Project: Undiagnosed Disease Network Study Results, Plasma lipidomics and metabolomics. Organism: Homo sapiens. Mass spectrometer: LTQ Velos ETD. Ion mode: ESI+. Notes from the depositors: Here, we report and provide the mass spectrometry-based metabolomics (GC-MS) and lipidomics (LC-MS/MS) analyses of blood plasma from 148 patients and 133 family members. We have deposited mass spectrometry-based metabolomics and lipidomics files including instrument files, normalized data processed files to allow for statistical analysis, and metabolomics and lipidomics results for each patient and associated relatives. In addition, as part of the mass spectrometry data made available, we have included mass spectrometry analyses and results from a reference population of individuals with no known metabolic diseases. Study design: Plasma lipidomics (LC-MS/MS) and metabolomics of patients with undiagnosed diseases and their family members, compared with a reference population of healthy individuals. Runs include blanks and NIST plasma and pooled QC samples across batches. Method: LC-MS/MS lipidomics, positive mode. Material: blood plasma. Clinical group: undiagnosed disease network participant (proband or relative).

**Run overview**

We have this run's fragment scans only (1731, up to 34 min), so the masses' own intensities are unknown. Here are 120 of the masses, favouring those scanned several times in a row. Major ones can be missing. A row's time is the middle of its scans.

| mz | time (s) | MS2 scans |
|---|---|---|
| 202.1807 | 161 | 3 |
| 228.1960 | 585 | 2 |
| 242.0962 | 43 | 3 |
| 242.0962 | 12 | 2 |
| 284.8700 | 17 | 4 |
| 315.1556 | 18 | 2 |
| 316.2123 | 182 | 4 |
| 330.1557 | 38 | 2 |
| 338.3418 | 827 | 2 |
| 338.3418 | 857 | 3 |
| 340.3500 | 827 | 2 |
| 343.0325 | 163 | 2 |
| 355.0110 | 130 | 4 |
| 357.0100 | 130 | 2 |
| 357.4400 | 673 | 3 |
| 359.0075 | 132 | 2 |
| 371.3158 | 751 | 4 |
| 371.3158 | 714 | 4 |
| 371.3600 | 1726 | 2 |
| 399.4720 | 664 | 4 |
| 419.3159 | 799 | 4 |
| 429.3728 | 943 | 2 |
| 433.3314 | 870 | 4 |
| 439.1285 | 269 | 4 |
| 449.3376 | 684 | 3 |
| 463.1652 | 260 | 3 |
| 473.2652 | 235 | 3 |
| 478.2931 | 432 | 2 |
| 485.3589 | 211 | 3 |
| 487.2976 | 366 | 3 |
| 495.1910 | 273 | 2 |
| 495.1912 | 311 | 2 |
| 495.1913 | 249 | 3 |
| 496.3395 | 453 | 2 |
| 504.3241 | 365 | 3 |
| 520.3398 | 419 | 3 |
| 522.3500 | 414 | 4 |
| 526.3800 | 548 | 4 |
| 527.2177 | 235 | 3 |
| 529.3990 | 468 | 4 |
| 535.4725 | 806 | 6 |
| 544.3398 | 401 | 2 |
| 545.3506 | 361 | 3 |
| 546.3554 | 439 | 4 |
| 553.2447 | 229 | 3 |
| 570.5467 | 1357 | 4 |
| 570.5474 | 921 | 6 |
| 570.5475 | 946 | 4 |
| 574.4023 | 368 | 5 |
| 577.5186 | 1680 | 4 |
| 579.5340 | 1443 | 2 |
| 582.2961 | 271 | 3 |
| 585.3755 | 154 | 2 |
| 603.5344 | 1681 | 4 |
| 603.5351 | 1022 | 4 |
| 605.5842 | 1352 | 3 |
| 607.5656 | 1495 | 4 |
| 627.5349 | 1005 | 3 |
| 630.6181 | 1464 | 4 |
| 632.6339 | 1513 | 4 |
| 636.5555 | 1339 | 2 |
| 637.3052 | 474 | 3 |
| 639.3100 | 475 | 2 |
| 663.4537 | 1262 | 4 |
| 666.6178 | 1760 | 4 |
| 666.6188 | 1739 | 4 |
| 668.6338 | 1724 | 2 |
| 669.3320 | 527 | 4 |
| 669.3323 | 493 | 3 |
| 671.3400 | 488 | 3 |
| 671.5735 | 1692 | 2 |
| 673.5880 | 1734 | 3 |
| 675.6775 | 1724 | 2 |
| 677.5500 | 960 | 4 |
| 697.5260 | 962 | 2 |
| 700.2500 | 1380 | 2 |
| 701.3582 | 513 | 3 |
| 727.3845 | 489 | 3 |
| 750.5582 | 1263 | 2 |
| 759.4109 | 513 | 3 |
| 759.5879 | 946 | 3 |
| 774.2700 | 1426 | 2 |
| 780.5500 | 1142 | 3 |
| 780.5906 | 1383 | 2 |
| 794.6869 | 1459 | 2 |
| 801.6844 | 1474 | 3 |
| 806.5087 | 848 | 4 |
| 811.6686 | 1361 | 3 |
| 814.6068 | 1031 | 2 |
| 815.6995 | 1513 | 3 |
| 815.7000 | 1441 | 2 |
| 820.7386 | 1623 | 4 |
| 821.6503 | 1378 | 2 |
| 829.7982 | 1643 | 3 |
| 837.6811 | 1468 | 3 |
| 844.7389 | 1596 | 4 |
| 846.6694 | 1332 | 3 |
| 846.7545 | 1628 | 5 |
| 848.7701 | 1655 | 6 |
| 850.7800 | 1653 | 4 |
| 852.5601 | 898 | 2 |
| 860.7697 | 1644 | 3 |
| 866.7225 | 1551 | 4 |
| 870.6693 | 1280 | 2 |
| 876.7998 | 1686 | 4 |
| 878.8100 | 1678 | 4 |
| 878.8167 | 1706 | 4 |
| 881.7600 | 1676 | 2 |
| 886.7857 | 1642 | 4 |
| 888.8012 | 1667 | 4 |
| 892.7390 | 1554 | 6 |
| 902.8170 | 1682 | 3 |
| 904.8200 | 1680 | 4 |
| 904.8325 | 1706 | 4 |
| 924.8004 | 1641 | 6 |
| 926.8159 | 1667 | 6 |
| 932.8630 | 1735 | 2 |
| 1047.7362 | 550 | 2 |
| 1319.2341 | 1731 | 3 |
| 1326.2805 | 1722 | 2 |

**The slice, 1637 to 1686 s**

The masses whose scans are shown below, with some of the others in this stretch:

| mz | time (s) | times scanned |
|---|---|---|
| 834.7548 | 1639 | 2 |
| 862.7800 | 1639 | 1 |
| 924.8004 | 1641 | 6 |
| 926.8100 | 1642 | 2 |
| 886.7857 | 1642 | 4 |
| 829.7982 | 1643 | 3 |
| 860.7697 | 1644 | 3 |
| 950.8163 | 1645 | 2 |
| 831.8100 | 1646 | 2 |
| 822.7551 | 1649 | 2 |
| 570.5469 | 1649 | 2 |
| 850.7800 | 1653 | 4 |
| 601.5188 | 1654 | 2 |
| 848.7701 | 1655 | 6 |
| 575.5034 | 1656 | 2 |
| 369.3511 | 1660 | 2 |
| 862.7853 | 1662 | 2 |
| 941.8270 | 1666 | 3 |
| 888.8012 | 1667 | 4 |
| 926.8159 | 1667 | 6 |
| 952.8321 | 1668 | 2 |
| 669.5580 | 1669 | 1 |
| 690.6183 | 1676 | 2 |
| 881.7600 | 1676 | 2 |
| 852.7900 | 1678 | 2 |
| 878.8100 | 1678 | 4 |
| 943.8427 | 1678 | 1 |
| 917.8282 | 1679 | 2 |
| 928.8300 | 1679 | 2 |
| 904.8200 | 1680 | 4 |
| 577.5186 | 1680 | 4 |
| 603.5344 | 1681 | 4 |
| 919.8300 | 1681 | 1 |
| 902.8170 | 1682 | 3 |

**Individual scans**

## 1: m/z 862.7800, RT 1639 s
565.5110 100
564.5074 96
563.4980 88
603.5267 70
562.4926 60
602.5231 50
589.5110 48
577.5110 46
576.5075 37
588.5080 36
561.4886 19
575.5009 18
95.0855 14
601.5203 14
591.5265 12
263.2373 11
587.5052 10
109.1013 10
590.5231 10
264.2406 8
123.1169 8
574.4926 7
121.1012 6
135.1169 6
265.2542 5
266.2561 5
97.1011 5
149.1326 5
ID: Tentative composition C54H102NO6+. What was isolated is the M+2 isotope of that ion.

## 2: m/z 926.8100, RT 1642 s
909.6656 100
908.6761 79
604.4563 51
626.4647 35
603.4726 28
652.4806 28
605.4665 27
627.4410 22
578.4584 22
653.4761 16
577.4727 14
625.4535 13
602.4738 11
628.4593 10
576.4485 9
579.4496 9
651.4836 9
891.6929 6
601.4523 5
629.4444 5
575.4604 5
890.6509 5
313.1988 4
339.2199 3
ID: The ion is C59H106NO6+. What was isolated is the M+2 isotope of that ion.

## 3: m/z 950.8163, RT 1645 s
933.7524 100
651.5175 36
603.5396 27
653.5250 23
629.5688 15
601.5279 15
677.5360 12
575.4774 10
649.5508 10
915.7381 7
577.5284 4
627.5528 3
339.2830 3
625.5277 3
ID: The ion is C61H108NO6+. Some main peaks are unassigned, so the spectrum may be mixed.

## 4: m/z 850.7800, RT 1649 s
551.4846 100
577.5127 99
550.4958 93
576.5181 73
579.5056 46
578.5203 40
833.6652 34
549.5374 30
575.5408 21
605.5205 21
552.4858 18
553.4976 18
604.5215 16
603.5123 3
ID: Tentative composition C53H102NO6+. What was isolated is the M+2 isotope of that ion.

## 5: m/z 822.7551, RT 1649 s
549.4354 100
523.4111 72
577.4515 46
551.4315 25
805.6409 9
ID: Tentative composition C51H100NO6+. This scan alone may not settle the call. Some main peaks are unassigned, so the spectrum may be mixed.

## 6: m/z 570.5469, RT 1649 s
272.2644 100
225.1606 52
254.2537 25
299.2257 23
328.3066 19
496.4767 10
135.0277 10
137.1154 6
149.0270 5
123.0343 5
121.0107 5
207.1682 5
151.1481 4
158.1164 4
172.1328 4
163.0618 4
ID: Tentative composition C35H72NO4+. This scan alone may not settle the call. Some main peaks are unassigned, so the spectrum may be mixed.

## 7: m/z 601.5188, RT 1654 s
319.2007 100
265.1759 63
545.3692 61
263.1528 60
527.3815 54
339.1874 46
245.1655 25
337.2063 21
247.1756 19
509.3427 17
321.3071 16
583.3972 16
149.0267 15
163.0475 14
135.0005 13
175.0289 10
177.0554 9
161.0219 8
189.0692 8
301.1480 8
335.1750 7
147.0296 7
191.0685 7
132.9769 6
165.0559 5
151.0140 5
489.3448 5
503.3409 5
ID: Tentative composition C39H69O4+. This scan alone may not settle the call. Some main peaks are unassigned, so the spectrum may be mixed.

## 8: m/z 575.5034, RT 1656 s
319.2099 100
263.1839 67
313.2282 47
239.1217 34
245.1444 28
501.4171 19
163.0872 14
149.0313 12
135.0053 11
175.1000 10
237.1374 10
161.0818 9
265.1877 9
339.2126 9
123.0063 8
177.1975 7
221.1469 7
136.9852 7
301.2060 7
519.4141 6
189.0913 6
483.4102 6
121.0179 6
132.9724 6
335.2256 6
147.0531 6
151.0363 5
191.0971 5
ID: The ion is C37H67O4+. This scan alone may not settle the call. Some main peaks are unassigned, so the spectrum may be mixed.

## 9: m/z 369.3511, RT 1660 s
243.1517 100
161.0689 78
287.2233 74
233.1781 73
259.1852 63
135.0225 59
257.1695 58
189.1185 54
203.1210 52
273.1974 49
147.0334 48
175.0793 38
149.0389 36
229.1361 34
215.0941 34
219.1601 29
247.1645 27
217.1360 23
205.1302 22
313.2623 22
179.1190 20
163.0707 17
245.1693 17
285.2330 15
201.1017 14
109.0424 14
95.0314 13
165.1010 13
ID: The ion is C27H45+. This scan alone may not settle the call. Some main peaks are unassigned, so the spectrum may be mixed.

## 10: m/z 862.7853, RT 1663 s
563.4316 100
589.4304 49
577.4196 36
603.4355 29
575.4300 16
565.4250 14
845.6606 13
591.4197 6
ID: Tentative composition C54H104NO6+. This scan alone may not settle the call. Some main peaks are unassigned, so the spectrum may be mixed.

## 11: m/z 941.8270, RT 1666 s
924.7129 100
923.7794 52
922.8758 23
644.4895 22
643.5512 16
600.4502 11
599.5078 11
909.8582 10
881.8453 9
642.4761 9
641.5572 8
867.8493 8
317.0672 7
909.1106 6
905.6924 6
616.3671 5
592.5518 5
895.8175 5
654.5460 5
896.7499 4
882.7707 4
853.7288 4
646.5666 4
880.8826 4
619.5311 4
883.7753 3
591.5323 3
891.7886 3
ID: The ion is C59H109N2O6+. Another ion of the same compound would help confirm this.

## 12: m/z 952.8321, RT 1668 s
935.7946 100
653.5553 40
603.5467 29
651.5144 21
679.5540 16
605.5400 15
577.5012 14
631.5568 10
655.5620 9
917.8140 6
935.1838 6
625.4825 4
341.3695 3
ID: The ion is C61H110NO6+.

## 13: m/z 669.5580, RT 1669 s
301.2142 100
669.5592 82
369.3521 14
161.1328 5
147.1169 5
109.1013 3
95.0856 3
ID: Tentatively the lipid CE 18:3 (C45H74O2, [M+Na]+). Estimated probability 0.55.
Peaks:
- 147.1169 C11H15+
- 161.1328 C12H17+
- 301.2142 C18H30NaO2+
- 369.3521 C27H45+
- 669.5592 C45H74NaO2+ precursor

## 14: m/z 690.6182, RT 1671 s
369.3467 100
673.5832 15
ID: Tentative composition C47H80NO2+. Some main peaks are unassigned, so the spectrum may be mixed.

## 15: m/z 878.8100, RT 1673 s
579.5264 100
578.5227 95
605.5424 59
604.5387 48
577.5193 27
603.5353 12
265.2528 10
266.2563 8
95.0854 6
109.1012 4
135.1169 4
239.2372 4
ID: Tentative composition C55H106NO6+. What was isolated is the M+2 isotope of that ion.

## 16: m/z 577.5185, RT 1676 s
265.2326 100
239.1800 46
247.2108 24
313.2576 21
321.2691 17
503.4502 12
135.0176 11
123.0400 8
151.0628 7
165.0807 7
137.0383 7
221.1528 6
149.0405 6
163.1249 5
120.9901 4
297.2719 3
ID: The ion is C37H69O4+. This scan alone may not settle the call. Some main peaks are unassigned, so the spectrum may be mixed.

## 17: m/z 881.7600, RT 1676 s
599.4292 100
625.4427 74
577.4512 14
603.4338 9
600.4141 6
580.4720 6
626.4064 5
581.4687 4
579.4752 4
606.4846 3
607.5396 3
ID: C55H102NaO6+; most likely C55H102O6 as [M+Na]+. No structure assigned. This scan alone may not settle the call. Estimated probability 0.77.
Peaks:
- 579.4752 C37H64NaO3+
- 599.4292 C35H60NaO6+

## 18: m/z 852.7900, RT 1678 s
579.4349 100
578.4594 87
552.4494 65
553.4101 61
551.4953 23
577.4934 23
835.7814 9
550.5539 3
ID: Tentative composition C53H104NO6+. What was isolated is the M+2 isotope of that ion.

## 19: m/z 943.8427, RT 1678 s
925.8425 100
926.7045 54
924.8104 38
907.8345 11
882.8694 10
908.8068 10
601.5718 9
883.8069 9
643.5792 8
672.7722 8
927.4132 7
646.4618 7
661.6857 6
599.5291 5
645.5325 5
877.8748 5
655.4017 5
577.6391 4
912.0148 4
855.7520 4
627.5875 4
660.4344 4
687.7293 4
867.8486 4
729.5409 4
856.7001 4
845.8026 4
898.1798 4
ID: Tentative composition C59H111N2O6+. Another ion of the same compound would help confirm this.

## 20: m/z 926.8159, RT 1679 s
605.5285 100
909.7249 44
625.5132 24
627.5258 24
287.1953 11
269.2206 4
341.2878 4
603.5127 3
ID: The ion is C59H108NO6+. This scan alone may not settle the call. Some main peaks are unassigned, so the spectrum may be mixed.

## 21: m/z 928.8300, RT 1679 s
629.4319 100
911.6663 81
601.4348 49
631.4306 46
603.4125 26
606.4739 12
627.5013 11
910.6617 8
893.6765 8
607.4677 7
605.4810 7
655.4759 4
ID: The ion is C59H110NO6+. This scan alone may not settle the call. Some main peaks are unassigned, so the spectrum may be mixed.

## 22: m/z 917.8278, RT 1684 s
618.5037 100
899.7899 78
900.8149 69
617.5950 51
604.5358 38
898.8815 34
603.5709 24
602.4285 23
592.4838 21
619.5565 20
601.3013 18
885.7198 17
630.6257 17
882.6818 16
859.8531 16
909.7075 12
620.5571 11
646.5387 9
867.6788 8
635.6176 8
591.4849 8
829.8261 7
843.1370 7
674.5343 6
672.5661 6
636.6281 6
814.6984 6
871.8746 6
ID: Tentative composition C57H109N2O6+. This scan alone may not settle the call.

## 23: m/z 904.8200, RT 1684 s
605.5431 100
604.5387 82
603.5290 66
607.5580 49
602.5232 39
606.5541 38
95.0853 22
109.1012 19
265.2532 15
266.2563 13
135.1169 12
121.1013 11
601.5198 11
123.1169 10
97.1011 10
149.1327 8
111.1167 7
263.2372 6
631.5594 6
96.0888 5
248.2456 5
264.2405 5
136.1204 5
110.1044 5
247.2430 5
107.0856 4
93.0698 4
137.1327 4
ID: Tentative composition C57H108NO6+. What was isolated is the M+2 isotope of that ion.

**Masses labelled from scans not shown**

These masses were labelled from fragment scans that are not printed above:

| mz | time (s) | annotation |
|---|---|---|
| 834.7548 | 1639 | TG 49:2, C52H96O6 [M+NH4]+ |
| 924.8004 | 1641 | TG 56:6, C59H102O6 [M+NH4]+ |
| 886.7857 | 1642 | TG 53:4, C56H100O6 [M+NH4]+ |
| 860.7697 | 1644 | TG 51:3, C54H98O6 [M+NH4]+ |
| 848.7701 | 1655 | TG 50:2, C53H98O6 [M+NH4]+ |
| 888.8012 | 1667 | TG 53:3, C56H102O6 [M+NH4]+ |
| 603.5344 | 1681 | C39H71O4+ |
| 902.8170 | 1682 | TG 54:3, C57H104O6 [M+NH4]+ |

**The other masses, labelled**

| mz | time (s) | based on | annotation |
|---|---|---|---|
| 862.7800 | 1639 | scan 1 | perhaps an isotope peak of C54H102NO6+ |
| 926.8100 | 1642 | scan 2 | perhaps an isotope peak of C59H106NO6+ |
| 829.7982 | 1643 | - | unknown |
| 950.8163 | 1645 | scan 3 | probably C61H108NO6+ (the spectrum may be mixed) |
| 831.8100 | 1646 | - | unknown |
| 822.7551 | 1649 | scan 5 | tentatively C51H100NO6+ (the spectrum may be mixed) |
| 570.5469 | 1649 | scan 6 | tentatively C35H72NO4+ (the spectrum may be mixed) |
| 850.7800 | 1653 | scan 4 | perhaps an isotope peak of C53H102NO6+ |
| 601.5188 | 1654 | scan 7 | tentatively C39H69O4+ (the spectrum may be mixed) |
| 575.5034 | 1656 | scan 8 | probably C37H67O4+ (the spectrum may be mixed) |
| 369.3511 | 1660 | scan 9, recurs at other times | probably C27H45+ (the spectrum may be mixed) (perhaps background, or a peak's tail) |
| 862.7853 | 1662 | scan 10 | tentatively C54H104NO6+ (the spectrum may be mixed) |
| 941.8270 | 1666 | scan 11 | probably C59H109N2O6+ |
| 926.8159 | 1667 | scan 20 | probably C59H108NO6+ (the spectrum may be mixed) |
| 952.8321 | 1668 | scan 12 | probably C61H110NO6+ |
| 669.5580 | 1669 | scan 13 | tentatively CE 18:3, C45H74O2 [M+Na]+ |
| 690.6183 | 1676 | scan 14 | tentatively C47H80NO2+ (the spectrum may be mixed) |
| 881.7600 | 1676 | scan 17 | probably C55H102O6 [M+Na]+ |
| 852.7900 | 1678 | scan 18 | perhaps an isotope peak of C53H104NO6+ |
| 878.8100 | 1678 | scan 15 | perhaps an isotope peak of C55H106NO6+ |
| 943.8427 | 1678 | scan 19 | tentatively C59H111N2O6+ |
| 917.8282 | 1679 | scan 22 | tentatively C57H109N2O6+ |
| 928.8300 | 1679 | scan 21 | probably C59H110NO6+ (the spectrum may be mixed) |
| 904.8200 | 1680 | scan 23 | perhaps an isotope peak of C57H108NO6+ |
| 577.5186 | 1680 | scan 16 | probably C37H69O4+ (the spectrum may be mixed) |
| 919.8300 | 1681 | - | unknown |